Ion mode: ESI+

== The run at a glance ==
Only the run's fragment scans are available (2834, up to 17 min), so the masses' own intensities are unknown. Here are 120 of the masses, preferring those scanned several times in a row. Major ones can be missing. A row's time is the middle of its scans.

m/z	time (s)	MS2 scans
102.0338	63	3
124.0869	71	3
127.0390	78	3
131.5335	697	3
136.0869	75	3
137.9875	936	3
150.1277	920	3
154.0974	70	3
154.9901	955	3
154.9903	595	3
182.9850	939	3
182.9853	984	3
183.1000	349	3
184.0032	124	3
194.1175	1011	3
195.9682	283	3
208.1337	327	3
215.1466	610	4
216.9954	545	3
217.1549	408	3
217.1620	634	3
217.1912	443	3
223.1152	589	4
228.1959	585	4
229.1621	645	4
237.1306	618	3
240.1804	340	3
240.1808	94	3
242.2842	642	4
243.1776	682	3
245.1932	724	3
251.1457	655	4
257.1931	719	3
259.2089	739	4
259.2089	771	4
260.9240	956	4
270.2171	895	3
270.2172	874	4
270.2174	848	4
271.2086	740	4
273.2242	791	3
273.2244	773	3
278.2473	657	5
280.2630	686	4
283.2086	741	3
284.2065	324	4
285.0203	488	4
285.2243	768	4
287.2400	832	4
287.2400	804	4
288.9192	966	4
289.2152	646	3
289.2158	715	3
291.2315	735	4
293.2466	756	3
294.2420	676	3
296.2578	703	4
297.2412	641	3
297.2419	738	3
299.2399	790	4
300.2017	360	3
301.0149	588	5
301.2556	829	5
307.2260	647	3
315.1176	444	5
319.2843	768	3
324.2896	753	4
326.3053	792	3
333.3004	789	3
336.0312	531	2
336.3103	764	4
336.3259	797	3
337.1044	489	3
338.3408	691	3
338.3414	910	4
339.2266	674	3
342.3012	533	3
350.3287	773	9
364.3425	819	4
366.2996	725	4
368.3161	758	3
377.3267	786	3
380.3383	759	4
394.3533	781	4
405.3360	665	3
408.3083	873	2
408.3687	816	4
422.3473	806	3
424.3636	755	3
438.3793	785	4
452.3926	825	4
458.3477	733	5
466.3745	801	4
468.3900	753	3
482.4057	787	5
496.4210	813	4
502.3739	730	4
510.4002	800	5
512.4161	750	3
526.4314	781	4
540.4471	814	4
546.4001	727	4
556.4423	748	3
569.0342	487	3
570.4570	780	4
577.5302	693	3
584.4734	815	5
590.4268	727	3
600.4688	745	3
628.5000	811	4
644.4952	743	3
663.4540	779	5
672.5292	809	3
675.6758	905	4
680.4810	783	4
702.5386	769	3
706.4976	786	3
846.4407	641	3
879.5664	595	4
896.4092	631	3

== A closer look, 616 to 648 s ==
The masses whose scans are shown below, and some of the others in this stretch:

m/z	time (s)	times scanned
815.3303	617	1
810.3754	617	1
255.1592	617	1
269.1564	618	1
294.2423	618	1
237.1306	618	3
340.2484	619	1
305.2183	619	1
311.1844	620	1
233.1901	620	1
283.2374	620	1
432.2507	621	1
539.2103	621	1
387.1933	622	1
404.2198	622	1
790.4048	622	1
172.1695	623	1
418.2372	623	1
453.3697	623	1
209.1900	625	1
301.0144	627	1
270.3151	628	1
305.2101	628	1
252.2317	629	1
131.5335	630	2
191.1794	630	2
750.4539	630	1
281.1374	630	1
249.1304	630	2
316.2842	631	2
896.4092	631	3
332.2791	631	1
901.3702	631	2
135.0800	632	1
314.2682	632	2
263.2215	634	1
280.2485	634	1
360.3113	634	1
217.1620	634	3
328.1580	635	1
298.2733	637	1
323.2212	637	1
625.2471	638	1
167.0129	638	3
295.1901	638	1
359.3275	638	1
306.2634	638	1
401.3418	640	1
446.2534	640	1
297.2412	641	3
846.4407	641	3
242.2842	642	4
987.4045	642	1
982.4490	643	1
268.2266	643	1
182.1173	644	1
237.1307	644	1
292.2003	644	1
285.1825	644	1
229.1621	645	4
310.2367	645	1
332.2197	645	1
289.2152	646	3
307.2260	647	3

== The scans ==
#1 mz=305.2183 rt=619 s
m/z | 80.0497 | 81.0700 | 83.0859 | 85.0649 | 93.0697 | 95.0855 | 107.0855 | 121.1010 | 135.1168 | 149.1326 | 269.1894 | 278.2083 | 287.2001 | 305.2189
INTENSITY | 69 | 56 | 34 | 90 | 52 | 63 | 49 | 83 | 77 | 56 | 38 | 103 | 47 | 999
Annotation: C16H30N2NaO2+; most likely C16H30N2O2 as [M+Na]+. No structure assigned. Another ion of the same compound would help confirm this.
Annotated peaks:
305.2189 = precursor
278.2083 = C15H29NNaO2+ (loss of HCN)
149.1326 = C11H17+
135.1168 = C10H15+
121.1010 = C9H13+
107.0855 = C8H11+
95.0855 = C7H11+
93.0697 = C7H9+
85.0649 = C5H9O+
83.0859 = C6H11+
81.0700 = C6H9+
80.0497 = C5H6N+

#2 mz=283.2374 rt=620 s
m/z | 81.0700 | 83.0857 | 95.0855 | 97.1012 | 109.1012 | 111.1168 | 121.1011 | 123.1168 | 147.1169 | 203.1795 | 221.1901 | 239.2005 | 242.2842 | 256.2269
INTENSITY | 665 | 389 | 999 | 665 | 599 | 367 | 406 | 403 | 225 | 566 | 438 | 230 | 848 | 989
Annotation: Comes out with scan 1, and the two masses fit one molecule, C16H30N2O2, as [M+Na]+ there and [M+H]+ here. So this ion is probably C16H31N2O2+.
Annotated peaks:
256.2269 = C15H30NO2+ (loss of HCN)
239.2005 = C15H27O2+ (loss of CH4N2)
221.1901 = C15H25O+ (loss of CH6N2O)
203.1795 = C15H23+
147.1169 = C11H15+
123.1168 = C9H15+
121.1011 = C9H13+
111.1168 = C8H15+
109.1012 = C8H13+
97.1012 = C7H13+
95.0855 = C7H11+
83.0857 = C6H11+
81.0700 = C6H9+

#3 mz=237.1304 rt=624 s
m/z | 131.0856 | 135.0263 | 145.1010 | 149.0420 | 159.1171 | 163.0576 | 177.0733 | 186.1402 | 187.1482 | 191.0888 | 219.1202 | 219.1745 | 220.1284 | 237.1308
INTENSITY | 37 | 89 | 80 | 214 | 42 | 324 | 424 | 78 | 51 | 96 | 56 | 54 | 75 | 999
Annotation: Composition C14H21OS+; not identified further.
Annotated peaks:
237.1308 = precursor
220.1284 = C14H20S+•
219.1202 = C14H19S+ (loss of H2O)
191.0888 = C12H15S+ (loss of C2H6O)
187.1482 = C14H19+ (loss of H2OS)
186.1402 = C14H18+•
177.0733 = C11H13S+ (loss of C3H8O)
163.0576 = C10H11S+ (loss of C4H10O)
159.1171 = C12H15+ (loss of C2H6OS)
149.0420 = C9H9S+ (loss of C5H12O)
145.1010 = C11H13+ (loss of C3H8OS)
135.0263 = C8H7S+
131.0856 = C10H11+

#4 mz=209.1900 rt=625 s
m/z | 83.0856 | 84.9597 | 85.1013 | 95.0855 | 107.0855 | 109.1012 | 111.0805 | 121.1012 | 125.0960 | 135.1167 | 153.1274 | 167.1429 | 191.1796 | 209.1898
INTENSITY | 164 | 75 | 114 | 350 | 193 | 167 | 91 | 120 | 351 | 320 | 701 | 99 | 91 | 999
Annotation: Composition C14H25O+; not identified further.
Annotated peaks:
209.1898 = precursor
191.1796 = C14H23+ (loss of H2O)
167.1429 = C11H19O+ (loss of C3H6)
153.1274 = C10H17O+ (loss of C4H8)
135.1167 = C10H15+ (loss of C4H10O)
125.0960 = C8H13O+ (loss of C6H12)
121.1012 = C9H13+ (loss of C5H12O)
111.0805 = C7H11O+ (loss of C7H14)
109.1012 = C8H13+
107.0855 = C8H11+
95.0855 = C7H11+
85.1013 = C6H13+
83.0856 = C6H11+

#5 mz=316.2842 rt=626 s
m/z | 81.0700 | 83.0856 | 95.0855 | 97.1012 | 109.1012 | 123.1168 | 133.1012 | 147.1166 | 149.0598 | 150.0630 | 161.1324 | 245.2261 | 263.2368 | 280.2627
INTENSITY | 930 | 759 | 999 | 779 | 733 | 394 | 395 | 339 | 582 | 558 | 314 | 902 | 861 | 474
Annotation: Composition C18H38NO3+; not identified further.
Annotated peaks:
280.2627 = C18H34NO+ (loss of 2 H2O)
263.2368 = C18H31O+ (loss of 2 H2O + NH3)
245.2261 = C18H29+
161.1324 = C12H17+
147.1166 = C11H15+
133.1012 = C10H13+
123.1168 = C9H15+
109.1012 = C8H13+
97.1012 = C7H13+
95.0855 = C7H11+
83.0856 = C6H11+
81.0700 = C6H9+

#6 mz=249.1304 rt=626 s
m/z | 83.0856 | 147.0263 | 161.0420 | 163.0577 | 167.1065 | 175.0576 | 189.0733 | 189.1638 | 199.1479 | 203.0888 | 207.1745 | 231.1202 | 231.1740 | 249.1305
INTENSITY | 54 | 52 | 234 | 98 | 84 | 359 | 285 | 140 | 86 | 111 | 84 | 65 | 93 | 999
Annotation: Composition C15H21OS+; not identified further.
Annotated peaks:
249.1305 = precursor
231.1202 = C15H19S+ (loss of H2O)
203.0888 = C13H15S+ (loss of C2H6O)
199.1479 = C15H19+ (loss of H2OS)
189.1638 = C14H21+ (loss of COS)
189.0733 = C12H13S+ (loss of C3H8O)
175.0576 = C11H11S+ (loss of C4H10O)
163.0577 = C10H11S+ (loss of C5H10O)
161.0420 = C10H9S+ (loss of C5H12O)
147.0263 = C9H7S+
83.0856 = C6H11+

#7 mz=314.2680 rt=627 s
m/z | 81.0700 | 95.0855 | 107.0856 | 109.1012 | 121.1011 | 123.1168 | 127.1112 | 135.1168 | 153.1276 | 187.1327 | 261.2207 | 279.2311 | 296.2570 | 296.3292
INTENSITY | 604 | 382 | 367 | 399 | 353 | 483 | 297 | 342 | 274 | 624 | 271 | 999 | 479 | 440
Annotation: Composition C18H36NO3+; not identified further.
Annotated peaks:
296.2570 = C18H34NO2+ (loss of H2O)
279.2311 = C18H31O2+ (loss of H2O + NH3)
261.2207 = C18H29O+ (loss of 2 H2O + NH3)
187.1327 = C10H19O3+
153.1276 = C10H17O+
135.1168 = C10H15+
127.1112 = C8H15O+
123.1168 = C9H15+
121.1011 = C9H13+
109.1012 = C8H13+
107.0856 = C8H11+
95.0855 = C7H11+
81.0700 = C6H9+

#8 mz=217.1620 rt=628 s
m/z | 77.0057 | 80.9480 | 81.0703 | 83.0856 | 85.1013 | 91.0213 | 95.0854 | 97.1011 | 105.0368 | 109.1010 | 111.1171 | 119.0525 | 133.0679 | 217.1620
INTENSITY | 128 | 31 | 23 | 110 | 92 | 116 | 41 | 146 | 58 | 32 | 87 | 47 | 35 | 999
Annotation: C12H25OS+; most likely C12H24OS as [M+H]+. No structure assigned.
Annotated peaks:
217.1620 = precursor
133.0679 = C6H13OS+ (loss of C6H12)
119.0525 = C5H11OS+ (loss of C7H14)
111.1171 = C8H15+
109.1010 = C8H13+
105.0368 = C4H9OS+
97.1011 = C7H13+
95.0854 = C7H11+
91.0213 = C3H7OS+
85.1013 = C6H13+
83.0856 = C6H11+
81.0703 = C6H9+
77.0057 = C2H5OS+

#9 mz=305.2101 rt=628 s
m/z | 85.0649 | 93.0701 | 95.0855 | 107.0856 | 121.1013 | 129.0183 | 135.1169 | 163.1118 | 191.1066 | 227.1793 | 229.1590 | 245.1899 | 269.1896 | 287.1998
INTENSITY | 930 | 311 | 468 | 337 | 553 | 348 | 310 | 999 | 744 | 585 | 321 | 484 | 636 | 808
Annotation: C19H29O3+; most likely C19H28O3 as [M+H]+. No structure assigned.
Annotated peaks:
287.1998 = C19H27O2+ (loss of H2O)
269.1896 = C19H25O+ (loss of 2 H2O)
245.1899 = C17H25O+ (loss of C2H4O2)
229.1590 = C16H21O+ (loss of C3H8O2)
227.1793 = C17H23+ (loss of C2H6O3)
191.1066 = C12H15O2+
163.1118 = C11H15O+
135.1169 = C10H15+
121.1013 = C9H13+
107.0856 = C8H11+
95.0855 = C7H11+
93.0701 = C7H9+
85.0649 = C5H9O+

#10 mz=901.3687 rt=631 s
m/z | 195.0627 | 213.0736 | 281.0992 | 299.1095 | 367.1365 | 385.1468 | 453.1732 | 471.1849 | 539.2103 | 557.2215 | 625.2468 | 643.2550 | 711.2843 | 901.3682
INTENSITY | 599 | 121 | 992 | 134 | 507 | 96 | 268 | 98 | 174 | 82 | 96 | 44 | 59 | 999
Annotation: Likely CC(O)CC(=O)OC(C)CC(=O)OC(C)CC(=O)OC(C)CC(=O)OC(C)CC(=O)OC(C)CC(=O)OC(C)CC(=O)OC(C)CC(=O)OC(C)CC(=O)OC(C)CC(=O)O (C40H62O21, [M+Na]+). Class: Carboxylic acids and derivatives.
Annotated peaks:
901.3682 = precursor
643.2550 = C28H44NaO15+
299.1095 = C12H20NaO7+
281.0992 = C12H18NaO6+
213.0736 = C8H14NaO5+
195.0627 = C8H12NaO4+
Chance of each structure for C40H62O21 [M+Na]+:
0.77 CC(O)CC(=O)OC(C)CC(=O)OC(C)CC(=O)OC(C)CC(=O)OC(C)CC(=O)OC(C)CC(=O)OC(C)CC(=O)OC(C)CC(=O)OC(C)CC(=O)OC(C)CC(=O)O
0.23 other

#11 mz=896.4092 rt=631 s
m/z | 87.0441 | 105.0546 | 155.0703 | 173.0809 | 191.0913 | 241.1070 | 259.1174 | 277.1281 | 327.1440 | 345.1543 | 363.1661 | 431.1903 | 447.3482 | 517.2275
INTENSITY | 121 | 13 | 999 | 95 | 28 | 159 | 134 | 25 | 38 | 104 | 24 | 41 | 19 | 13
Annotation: Comes out with scan 10, and together they fit one molecule, C40H62O21, as [M+Na]+ there and [M+NH4]+ here. Likely CC(O)CC(=O)OC(C)CC(=O)OC(C)CC(=O)OC(C)CC(=O)OC(C)CC(=O)OC(C)CC(=O)OC(C)CC(=O)OC(C)CC(=O)OC(C)CC(=O)OC(C)CC(=O)O (C40H62O21, [M+NH4]+). Class: Carboxylic acids and derivatives.
Annotated peaks:
431.1903 = C20H31O10+
345.1543 = C16H25O8+
259.1174 = C12H19O6+
241.1070 = C12H17O5+
173.0809 = C8H13O4+
155.0703 = C8H11O3+
87.0441 = C4H7O2+
Chance of each structure for C40H62O21 [M+NH4]+:
0.71 CC(O)CC(=O)OC(C)CC(=O)OC(C)CC(=O)OC(C)CC(=O)OC(C)CC(=O)OC(C)CC(=O)OC(C)CC(=O)OC(C)CC(=O)OC(C)CC(=O)OC(C)CC(=O)O
0.29 other

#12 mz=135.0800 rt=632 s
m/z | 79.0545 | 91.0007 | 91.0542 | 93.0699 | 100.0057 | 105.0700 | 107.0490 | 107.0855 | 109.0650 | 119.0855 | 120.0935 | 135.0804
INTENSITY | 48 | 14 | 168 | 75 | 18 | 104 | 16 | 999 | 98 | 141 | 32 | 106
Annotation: C9H11O+; most likely C9H10O as [M+H]+. No structure assigned. Class: Benzene and substituted derivatives.
Annotated peaks:
135.0804 = precursor
109.0650 = C7H9O+ (loss of C2H2)
107.0855 = C8H11+ (loss of CO)
105.0700 = C8H9+ (loss of CH2O)
93.0699 = C7H9+ (loss of C2H2O)
91.0542 = C7H7+ (loss of C2H4O)
79.0545 = C6H7+ (loss of C3H4O)
Chance of each structure for C9H10O [M+H]+:
0.15 3,4-Dimethylbenzaldehyde, Cc1ccc(C=O)cc1C
0.07 2,4-Dimethylbenzaldehyde, Cc1ccc(C=O)c(C)c1
0.04 3,5-Dimethylbenzaldehyde, Cc1cc(C)cc(C=O)c1
0.74 other

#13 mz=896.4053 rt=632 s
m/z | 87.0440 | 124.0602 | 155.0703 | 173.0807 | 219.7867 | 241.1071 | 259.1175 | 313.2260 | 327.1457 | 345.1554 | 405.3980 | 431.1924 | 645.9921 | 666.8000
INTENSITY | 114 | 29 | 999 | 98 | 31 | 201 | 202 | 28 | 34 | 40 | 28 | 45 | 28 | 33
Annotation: Elutes with scan 10, and together they fit one molecule, C40H62O21, as [M+Na]+ there and [M+NH4]+ here. Likely CC(O)CC(=O)OC(C)CC(=O)OC(C)CC(=O)OC(C)CC(=O)OC(C)CC(=O)OC(C)CC(=O)OC(C)CC(=O)OC(C)CC(=O)OC(C)CC(=O)OC(C)CC(=O)O (C40H62O21, [M+NH4]+). Class: Carboxylic acids and derivatives.
Annotated peaks:
431.1924 = C20H31O10+
345.1554 = C16H25O8+
259.1175 = C12H19O6+
241.1071 = C12H17O5+
173.0807 = C8H13O4+
155.0703 = C8H11O3+
87.0440 = C4H7O2+
Chance of each structure for C40H62O21 [M+NH4]+:
0.71 CC(O)CC(=O)OC(C)CC(=O)OC(C)CC(=O)OC(C)CC(=O)OC(C)CC(=O)OC(C)CC(=O)OC(C)CC(=O)OC(C)CC(=O)OC(C)CC(=O)OC(C)CC(=O)O
0.29 other

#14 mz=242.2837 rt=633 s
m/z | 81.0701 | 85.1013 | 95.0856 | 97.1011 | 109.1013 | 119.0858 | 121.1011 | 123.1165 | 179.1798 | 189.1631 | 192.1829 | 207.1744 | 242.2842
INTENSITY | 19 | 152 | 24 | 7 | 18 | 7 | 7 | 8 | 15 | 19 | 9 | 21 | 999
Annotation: Composition C16H36N+; not identified further. Class: Organonitrogen compounds.
Annotated peaks:
242.2842 = precursor
97.1011 = C7H13+
85.1013 = C6H13+

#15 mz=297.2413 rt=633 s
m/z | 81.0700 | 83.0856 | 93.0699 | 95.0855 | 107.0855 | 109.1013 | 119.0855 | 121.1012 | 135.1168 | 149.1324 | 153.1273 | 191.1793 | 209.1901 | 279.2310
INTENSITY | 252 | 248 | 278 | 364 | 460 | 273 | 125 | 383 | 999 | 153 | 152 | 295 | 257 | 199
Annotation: Composition C18H33O3+; not identified further. A better scan would help confirm this.
Annotated peaks:
279.2310 = C18H31O2+ (loss of H2O)
209.1901 = C14H25O+ (loss of C4H8O2)
191.1793 = C14H23+
153.1273 = C10H17O+
149.1324 = C11H17+
135.1168 = C10H15+
121.1012 = C9H13+
119.0855 = C9H11+
109.1013 = C8H13+
107.0855 = C8H11+
95.0855 = C7H11+
93.0699 = C7H9+
83.0856 = C6H11+
81.0700 = C6H9+

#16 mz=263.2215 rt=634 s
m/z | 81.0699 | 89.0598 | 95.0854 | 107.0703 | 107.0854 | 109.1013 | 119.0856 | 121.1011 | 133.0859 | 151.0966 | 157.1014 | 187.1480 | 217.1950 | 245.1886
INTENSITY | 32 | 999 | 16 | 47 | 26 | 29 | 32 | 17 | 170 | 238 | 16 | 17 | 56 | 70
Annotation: Likely 2-[2-(2-octoxyethoxy)ethoxy]ethanol, CCCCCCCCOCCOCCOCCO (C14H30O4, [M+H]+). Class: Organooxygen compounds.
Annotated peaks:
151.0966 = C6H15O4+ from *OCCOCCOCCO
107.0703 = C4H11O3+ from *OCCOCCO
Chance of each structure for C14H30O4 [M+H]+:
0.76 2-[2-(2-octoxyethoxy)ethoxy]ethanol, CCCCCCCCOCCOCCOCCO
0.03 2-[2-[2-(2-ethylhexoxy)ethoxy]ethoxy]ethanol, CCCCC(CC)COCCOCCOCCO
0.21 other

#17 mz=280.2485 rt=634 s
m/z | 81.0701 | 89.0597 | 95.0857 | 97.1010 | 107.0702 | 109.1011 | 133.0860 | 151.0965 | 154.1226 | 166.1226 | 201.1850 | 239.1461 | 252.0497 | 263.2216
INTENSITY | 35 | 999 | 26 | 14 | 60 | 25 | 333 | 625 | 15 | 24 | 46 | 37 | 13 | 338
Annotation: Elutes with scan 16, and the two masses fit one molecule, C14H30O4, as [M+H]+ there and [M+NH4]+ here. So this ion is probably C14H34NO4+.
Annotated peaks:
263.2216 = C14H31O4+ (loss of NH3)
201.1850 = C12H25O2+
151.0965 = C6H15O4+
107.0702 = C4H11O3+
Chance of each structure for C14H30O4 [M+NH4]+:
0.43 2-[2-(2-octoxyethoxy)ethoxy]ethanol, CCCCCCCCOCCOCCOCCO
0.57 other

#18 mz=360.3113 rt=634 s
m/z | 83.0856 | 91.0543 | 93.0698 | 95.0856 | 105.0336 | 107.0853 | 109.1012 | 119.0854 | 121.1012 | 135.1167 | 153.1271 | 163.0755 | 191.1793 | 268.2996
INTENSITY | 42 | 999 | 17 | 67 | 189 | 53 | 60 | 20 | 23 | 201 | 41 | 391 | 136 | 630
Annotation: Composition C20H42NO4+; not identified further.
Annotated peaks:
268.2996 = C18H38N+ (loss of C2H4O4)
191.1793 = C14H23+
153.1271 = C10H17O+
135.1167 = C10H15+
109.1012 = C8H13+
107.0853 = C8H11+
105.0336 = C7H5O+
95.0856 = C7H11+
91.0543 = C7H7+
83.0856 = C6H11+

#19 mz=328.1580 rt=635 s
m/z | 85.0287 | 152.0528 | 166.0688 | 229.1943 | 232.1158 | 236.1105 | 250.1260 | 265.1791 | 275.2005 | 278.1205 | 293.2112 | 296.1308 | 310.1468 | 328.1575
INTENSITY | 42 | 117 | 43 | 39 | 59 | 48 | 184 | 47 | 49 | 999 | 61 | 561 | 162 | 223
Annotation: Composition C16H26NO4S+; not identified further.
Annotated peaks:
328.1575 = precursor
310.1468 = C16H24NO3S+ (loss of H2O)
296.1308 = C15H22NO3S+ (loss of CH4O)
278.1205 = C15H20NO2S+
265.1791 = C16H25O3+ (loss of HNOS)
250.1260 = C14H20NOS+ (loss of C2H6O3)
236.1105 = C13H18NOS+ (loss of C3H8O3)
232.1158 = C14H18NS+
166.0688 = C9H12NS+
152.0528 = C8H10NS+
85.0287 = C4H5O2+

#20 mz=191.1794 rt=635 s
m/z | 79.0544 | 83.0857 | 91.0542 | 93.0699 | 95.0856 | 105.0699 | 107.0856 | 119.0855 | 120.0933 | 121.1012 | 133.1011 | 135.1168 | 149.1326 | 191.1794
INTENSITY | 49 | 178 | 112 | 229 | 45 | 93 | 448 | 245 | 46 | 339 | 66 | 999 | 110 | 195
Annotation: Composition C14H23+; not identified further. Possibly formed in the source.
Annotated peaks:
191.1794 = precursor
149.1326 = C11H17+ (loss of C3H6)
135.1168 = C10H15+ (loss of C4H8)
133.1011 = C10H13+ (loss of C4H10)
121.1012 = C9H13+ (loss of C5H10)
119.0855 = C9H11+ (loss of C5H12)
107.0856 = C8H11+ (loss of C6H12)
105.0699 = C8H9+ (loss of C6H14)
95.0856 = C7H11+ (loss of C7H12)
93.0699 = C7H9+ (loss of C7H14)
91.0542 = C7H7+
83.0857 = C6H11+
79.0544 = C6H7+

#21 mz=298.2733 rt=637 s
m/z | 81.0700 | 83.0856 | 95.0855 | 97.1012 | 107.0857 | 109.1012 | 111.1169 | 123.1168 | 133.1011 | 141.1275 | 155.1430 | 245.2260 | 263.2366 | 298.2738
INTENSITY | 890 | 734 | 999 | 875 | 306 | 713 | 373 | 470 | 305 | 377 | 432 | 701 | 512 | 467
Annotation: Composition C18H36NO2+; not identified further. Class: Fatty Acyls.
Annotated peaks:
298.2738 = precursor
263.2366 = C18H31O+ (loss of H2O + NH3)
245.2260 = C18H29+ (loss of 2 H2O + NH3)
155.1430 = C10H19O+
141.1275 = C9H17O+
133.1011 = C10H13+
123.1168 = C9H15+
111.1169 = C8H15+
109.1012 = C8H13+
107.0857 = C8H11+
97.1012 = C7H13+
95.0855 = C7H11+
83.0856 = C6H11+
81.0700 = C6H9+

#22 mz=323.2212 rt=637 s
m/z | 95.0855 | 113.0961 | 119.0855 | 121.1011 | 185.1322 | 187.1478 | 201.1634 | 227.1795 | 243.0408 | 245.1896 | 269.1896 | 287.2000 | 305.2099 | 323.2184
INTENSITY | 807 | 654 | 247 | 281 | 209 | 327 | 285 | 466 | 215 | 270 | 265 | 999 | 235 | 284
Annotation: Composition C19H31O4+; not identified further.
Annotated peaks:
323.2184 = precursor
305.2099 = C19H29O3+ (loss of H2O)
287.2000 = C19H27O2+ (loss of 2 H2O)
269.1896 = C19H25O+ (loss of 3 H2O)
245.1896 = C17H25O+ (loss of C2H6O3)
227.1795 = C17H23+
201.1634 = C15H21+
187.1478 = C14H19+
121.1011 = C9H13+
119.0855 = C9H11+
113.0961 = C7H13O+
95.0855 = C7H11+

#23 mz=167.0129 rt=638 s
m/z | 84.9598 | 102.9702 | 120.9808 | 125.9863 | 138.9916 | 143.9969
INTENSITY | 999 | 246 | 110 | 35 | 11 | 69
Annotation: Likely inorganic or metal-containing ion.

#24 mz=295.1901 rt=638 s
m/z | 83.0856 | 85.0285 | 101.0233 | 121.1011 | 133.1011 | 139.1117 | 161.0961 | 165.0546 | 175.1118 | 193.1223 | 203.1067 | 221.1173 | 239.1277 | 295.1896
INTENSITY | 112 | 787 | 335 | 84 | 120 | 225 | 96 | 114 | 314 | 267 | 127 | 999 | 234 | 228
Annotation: C17H27O4+; most likely C17H26O4 as [M+H]+. No structure assigned.
Annotated peaks:
295.1896 = precursor
239.1277 = C13H19O4+ (loss of C4H8)
221.1173 = C13H17O3+ (loss of C4H10O)
193.1223 = C12H17O2+
175.1118 = C12H15O+
165.0546 = C9H9O3+
161.0961 = C11H13O+
139.1117 = C9H15O+
133.1011 = C10H13+
121.1011 = C9H13+
101.0233 = C4H5O3+
85.0285 = C4H5O2+
83.0856 = C6H11+

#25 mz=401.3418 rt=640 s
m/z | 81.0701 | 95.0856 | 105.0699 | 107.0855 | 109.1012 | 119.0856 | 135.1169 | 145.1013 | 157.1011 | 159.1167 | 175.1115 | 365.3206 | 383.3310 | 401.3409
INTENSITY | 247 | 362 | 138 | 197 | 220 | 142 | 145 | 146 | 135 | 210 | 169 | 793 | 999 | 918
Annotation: C27H45O2+; most likely C27H44O2 as [M+H]+. No structure assigned.
Annotated peaks:
401.3409 = precursor
383.3310 = C27H43O+ (loss of H2O)
365.3206 = C27H41+ (loss of 2 H2O)
175.1115 = C12H15O+
159.1167 = C12H15+
157.1011 = C12H13+
145.1013 = C11H13+
135.1169 = C10H15+
119.0856 = C9H11+
109.1012 = C8H13+
107.0855 = C8H11+
105.0699 = C8H9+
95.0856 = C7H11+
81.0701 = C6H9+
Chance of each structure for C27H44O2 [M+H]+:
0.15 7-Oxocholesterol, CC(C)CCCC(C)C1CCC2C3C(=O)C=C4CC(O)CCC4(C)C3CCC12C
0.07 7-Dehydrocholesterol 5,6-oxide, CC(C)CCCC(C)C1CCC2C3=CC4OC45CC(O)CCC5(C)C3CCC21C
0.07 alfacalcidol, C=C1C(=CC=C2CCCC3(C)C2CCC3C(C)CCCC(C)C)CC(O)CC1O
0.03 CC(C)CCCC(C)C1CCC2C3C(C=O)=C4CC(O)CCC4(C)C3CCC12C
0.03 cholesta-5,7-dien-3beta,4beta-diol, CC(C)CCCC(C)C1CCC2C3=CC=C4C(O)C(O)CCC4(C)C3CCC21C
0.65 other

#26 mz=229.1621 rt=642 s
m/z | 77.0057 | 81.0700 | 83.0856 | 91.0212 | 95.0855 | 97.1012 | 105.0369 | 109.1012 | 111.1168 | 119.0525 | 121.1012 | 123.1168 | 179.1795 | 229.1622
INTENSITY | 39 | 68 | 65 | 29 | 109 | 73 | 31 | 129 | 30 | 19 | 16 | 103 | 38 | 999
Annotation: C13H25OS+; most likely C13H24OS as [M+H]+. No structure assigned.
Annotated peaks:
229.1622 = precursor
179.1795 = C13H23+ (loss of H2OS)
123.1168 = C9H15+
121.1012 = C9H13+
119.0525 = C5H11OS+
111.1168 = C8H15+
109.1012 = C8H13+
105.0369 = C4H9OS+
97.1012 = C7H13+
95.0855 = C7H11+
91.0212 = C3H7OS+
83.0856 = C6H11+
81.0700 = C6H9+
77.0057 = C2H5OS+

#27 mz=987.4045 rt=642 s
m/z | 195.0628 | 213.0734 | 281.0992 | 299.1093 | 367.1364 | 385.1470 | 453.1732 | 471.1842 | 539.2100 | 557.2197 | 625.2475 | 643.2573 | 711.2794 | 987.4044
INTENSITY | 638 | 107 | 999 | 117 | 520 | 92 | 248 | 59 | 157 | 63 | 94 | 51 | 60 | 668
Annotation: C44H68NaO23+; most likely C44H68O23 as [M+Na]+. No structure assigned. Class: Carboxylic acids and derivatives.
Annotated peaks:
987.4044 = precursor
711.2794 = C32H48NaO16+
299.1093 = C12H20NaO7+
281.0992 = C12H18NaO6+
213.0734 = C8H14NaO5+
195.0628 = C8H12NaO4+
Chance of each structure for C44H68O23 [M+Na]+:
0.22 CC(O)CC(=O)OC(C)CC(=O)OC(C)CC(=O)OC(C)CC(=O)OC(C)CC(=O)OC(C)CC(=O)OC(C)CC(=O)OC(C)CC(=O)OC(C)CC(=O)OC(C)CC(=O)OC(C)CC(=O)O (in silico)
0.78 other

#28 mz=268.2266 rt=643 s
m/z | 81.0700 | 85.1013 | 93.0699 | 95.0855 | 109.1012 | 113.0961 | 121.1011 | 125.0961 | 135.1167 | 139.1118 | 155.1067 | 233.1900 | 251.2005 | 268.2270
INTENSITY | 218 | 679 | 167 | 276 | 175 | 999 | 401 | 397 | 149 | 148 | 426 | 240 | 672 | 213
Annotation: Composition C16H30NO2+; not identified further.
Annotated peaks:
268.2270 = precursor
251.2005 = C16H27O2+ (loss of NH3)
233.1900 = C16H25O+ (loss of H2O + NH3)
155.1067 = C9H15O2+
139.1118 = C9H15O+
135.1167 = C10H15+
125.0961 = C8H13O+
121.1011 = C9H13+
113.0961 = C7H13O+
109.1012 = C8H13+
95.0855 = C7H11+
93.0699 = C7H9+
85.1013 = C6H13+
81.0700 = C6H9+

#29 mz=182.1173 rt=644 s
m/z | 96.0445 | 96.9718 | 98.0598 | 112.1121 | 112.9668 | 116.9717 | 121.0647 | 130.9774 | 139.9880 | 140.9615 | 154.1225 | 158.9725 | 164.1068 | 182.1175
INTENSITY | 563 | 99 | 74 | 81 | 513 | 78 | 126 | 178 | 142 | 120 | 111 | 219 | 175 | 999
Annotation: Tentative composition C10H16NO2+. This spectrum alone may not be enough to confirm it.

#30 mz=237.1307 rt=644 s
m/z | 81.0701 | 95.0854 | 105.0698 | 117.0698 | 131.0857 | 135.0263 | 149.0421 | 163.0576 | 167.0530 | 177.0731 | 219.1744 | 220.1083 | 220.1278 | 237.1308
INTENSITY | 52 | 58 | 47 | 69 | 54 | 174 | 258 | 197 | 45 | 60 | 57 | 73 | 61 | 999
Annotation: C14H21OS+; most likely C14H20OS as [M+H]+. No structure assigned.
Annotated peaks:
237.1308 = precursor
220.1278 = C14H20S+•
177.0731 = C11H13S+ (loss of C3H8O)
167.0530 = C9H11OS+ (loss of C5H10)
163.0576 = C10H11S+ (loss of C4H10O)
149.0421 = C9H9S+ (loss of C5H12O)
135.0263 = C8H7S+
131.0857 = C10H11+
117.0698 = C9H9+
105.0698 = C8H9+
95.0854 = C7H11+
81.0701 = C6H9+

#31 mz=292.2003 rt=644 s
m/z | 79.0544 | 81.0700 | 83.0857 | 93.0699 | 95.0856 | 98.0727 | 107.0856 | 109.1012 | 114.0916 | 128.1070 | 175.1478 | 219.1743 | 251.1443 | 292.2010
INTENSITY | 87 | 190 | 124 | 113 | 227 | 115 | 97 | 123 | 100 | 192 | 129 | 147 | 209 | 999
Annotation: Small ions: 109.1012 C8H13+, 107.0856 C8H11+, 95.0856 C7H11+, 93.0699 C7H9+, 83.0857 C6H11+, 81.0700 C6H9+, 79.0544 C6H7+.

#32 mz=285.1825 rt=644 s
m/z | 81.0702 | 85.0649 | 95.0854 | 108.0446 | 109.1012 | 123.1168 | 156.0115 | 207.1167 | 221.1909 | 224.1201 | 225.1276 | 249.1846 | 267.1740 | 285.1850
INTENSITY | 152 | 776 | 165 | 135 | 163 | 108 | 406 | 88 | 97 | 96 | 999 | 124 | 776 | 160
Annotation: Tentative composition C19H25O2+.
Annotated peaks:
285.1850 = precursor
267.1740 = C19H23O+ (loss of H2O)
225.1276 = C16H17O+ (loss of C3H8O)
207.1167 = C16H15+
123.1168 = C9H15+
109.1012 = C8H13+
95.0854 = C7H11+
85.0649 = C5H9O+
81.0702 = C6H9+

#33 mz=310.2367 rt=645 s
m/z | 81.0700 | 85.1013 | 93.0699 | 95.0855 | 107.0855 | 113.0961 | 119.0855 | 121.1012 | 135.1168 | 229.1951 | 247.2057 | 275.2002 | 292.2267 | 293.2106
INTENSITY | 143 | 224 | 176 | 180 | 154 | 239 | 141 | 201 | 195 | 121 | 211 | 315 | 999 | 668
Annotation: Composition C18H32NO3+; not identified further.
Annotated peaks:
293.2106 = C18H29O3+ (loss of NH3)
292.2267 = C18H30NO2+ (loss of H2O)
275.2002 = C18H27O2+ (loss of H2O + NH3)
247.2057 = C17H27O+ (loss of CH5NO2)
229.1951 = C17H25+
135.1168 = C10H15+
121.1012 = C9H13+
119.0855 = C9H11+
113.0961 = C7H13O+
107.0855 = C8H11+
95.0855 = C7H11+
93.0699 = C7H9+
85.1013 = C6H13+
81.0700 = C6H9+

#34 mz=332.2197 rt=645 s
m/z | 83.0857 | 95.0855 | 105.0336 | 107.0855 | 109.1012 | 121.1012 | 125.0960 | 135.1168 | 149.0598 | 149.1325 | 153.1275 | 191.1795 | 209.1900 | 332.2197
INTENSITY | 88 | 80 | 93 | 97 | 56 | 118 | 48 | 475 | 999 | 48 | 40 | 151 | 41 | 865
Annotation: Composition C18H31NNaO3+; not identified further. Another ion of the same compound would help confirm this.
Annotated peaks:
332.2197 = precursor
209.1900 = C14H25O+
191.1795 = C14H23+
153.1275 = C10H17O+
149.1325 = C11H17+
149.0598 = C9H9O2+
135.1168 = C10H15+
125.0960 = C8H13O+
121.1012 = C9H13+
109.1012 = C8H13+
107.0855 = C8H11+
105.0336 = C7H5O+
95.0855 = C7H11+
83.0857 = C6H11+

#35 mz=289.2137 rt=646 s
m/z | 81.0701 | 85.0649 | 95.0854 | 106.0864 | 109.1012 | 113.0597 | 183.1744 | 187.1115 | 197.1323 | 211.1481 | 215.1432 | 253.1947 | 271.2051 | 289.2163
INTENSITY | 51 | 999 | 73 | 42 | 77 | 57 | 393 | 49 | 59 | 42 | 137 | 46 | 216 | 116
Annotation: Composition C19H29O2+; not identified further.
Annotated peaks:
289.2163 = precursor
271.2051 = C19H27O+ (loss of H2O)
253.1947 = C19H25+ (loss of 2 H2O)
215.1432 = C15H19O+ (loss of C4H10O)
211.1481 = C16H19+
187.1115 = C13H15O+
183.1744 = C12H23O+
113.0597 = C6H9O2+
109.1012 = C8H13+
95.0854 = C7H11+
85.0649 = C5H9O+
81.0701 = C6H9+

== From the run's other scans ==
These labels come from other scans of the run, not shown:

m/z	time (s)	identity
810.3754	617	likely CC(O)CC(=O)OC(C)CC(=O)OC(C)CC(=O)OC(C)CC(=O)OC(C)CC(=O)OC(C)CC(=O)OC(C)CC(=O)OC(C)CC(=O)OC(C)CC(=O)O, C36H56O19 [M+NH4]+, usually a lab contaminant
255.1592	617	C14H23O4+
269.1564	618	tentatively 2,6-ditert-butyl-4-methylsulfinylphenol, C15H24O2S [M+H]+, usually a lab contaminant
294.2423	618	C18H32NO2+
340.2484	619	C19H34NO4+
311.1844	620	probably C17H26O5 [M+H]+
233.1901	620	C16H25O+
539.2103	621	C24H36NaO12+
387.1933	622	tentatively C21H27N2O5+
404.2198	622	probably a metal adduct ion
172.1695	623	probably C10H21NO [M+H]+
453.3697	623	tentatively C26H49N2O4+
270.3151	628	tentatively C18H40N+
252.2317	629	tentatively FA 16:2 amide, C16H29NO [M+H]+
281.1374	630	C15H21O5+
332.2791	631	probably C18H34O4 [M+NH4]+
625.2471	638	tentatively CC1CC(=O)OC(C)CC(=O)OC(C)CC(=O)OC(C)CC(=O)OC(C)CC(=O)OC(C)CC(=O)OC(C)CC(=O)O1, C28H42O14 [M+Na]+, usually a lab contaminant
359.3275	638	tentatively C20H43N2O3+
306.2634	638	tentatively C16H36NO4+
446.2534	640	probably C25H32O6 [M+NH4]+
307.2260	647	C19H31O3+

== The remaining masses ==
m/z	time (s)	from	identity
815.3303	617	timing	probably [M+Na]+ of the molecule that gives 810.3754 (C36H56O19), usually a lab contaminant
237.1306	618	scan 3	C14H21OS+
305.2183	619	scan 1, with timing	probably [M+Na]+ of the molecule that gives 283.2374 (C16H30N2O2)
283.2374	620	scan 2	probably C16H30N2O2 [M+H]+
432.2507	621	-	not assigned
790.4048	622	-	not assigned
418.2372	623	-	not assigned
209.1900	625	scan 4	C14H25O+
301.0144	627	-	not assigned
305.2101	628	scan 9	probably C19H28O3 [M+H]+
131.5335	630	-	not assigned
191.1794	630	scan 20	C14H23+
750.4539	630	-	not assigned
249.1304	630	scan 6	C15H21OS+
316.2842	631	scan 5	C18H38NO3+
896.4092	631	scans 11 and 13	likely CC(O)CC(=O)OC(C)CC(=O)OC(C)CC(=O)OC(C)CC(=O)OC(C)CC(=O)OC(C)CC(=O)OC(C)CC(=O)OC(C)CC(=O)OC(C)CC(=O)OC(C)CC(=O)O, C40H62O21 [M+NH4]+
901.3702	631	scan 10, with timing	probably [M+Na]+ of the molecule that gives 896.4092 (C40H62O21)
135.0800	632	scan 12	probably C9H10O [M+H]+
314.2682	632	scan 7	C18H36NO3+
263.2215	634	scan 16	likely 2-[2-(2-octoxyethoxy)ethoxy]ethanol, C14H30O4 [M+H]+, usually a lab contaminant
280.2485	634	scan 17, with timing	probably [M+NH4]+ of the molecule that gives 263.2215 (likely 2-[2-(2-octoxyethoxy)ethoxy]ethanol), usually a lab contaminant
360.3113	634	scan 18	C20H42NO4+
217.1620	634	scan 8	probably C12H24OS [M+H]+
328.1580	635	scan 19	C16H26NO4S+
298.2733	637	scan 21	C18H36NO2+
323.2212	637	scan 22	C19H31O4+
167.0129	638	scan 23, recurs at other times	probably an inorganic or metal-containing ion (perhaps background, or a peak's tail)
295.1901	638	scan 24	probably C17H26O4 [M+H]+
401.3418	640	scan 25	probably C27H44O2 [M+H]+
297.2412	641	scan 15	probably C18H33O3+
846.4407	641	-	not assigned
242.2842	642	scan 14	C16H36N+
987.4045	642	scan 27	probably C44H68O23 [M+Na]+
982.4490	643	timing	probably [M+NH4]+ of the molecule that gives 987.4045 (C44H68O23)
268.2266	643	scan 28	C16H30NO2+
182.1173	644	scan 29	tentatively C10H16NO2+
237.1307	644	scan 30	probably C14H20OS [M+H]+
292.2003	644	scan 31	not assigned
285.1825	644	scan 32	tentatively C19H25O2+
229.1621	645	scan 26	probably C13H24OS [M+H]+
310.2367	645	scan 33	C18H32NO3+
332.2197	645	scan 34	probably C18H31NNaO3+
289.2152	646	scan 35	C19H29O2+

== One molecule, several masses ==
- At 617 s, 2 masses probably come from one molecule, likely CC(O)CC(=O)OC(C)CC(=O)OC(C)CC(=O)OC(C)CC(=O)OC(C)CC(=O)OC(C)CC(=O)OC(C)CC(=O)OC(C)CC(=O)OC(C)CC(=O)O (C36H56O19), usually a lab contaminant: 810.3754 [M+NH4]+ and 815.3303 [M+Na]+.
- At 620 s, 2 masses probably come from one molecule, C16H30N2O2: 283.2374 [M+H]+ and 305.2183 [M+Na]+.
- At 631 s, 2 masses probably come from one molecule, likely CC(O)CC(=O)OC(C)CC(=O)OC(C)CC(=O)OC(C)CC(=O)OC(C)CC(=O)OC(C)CC(=O)OC(C)CC(=O)OC(C)CC(=O)OC(C)CC(=O)OC(C)CC(=O)O (C40H62O21): 896.4092 [M+NH4]+ and 901.3702 [M+Na]+.
- At 634 s, 2 masses probably come from one molecule, likely 2-[2-(2-octoxyethoxy)ethoxy]ethanol (C14H30O4), usually a lab contaminant: 263.2215 [M+H]+ and 280.2485 [M+NH4]+.
- At 642 s, 2 masses probably come from one molecule, C44H68O23: 987.4045 [M+Na]+ and 982.4490 [M+NH4]+.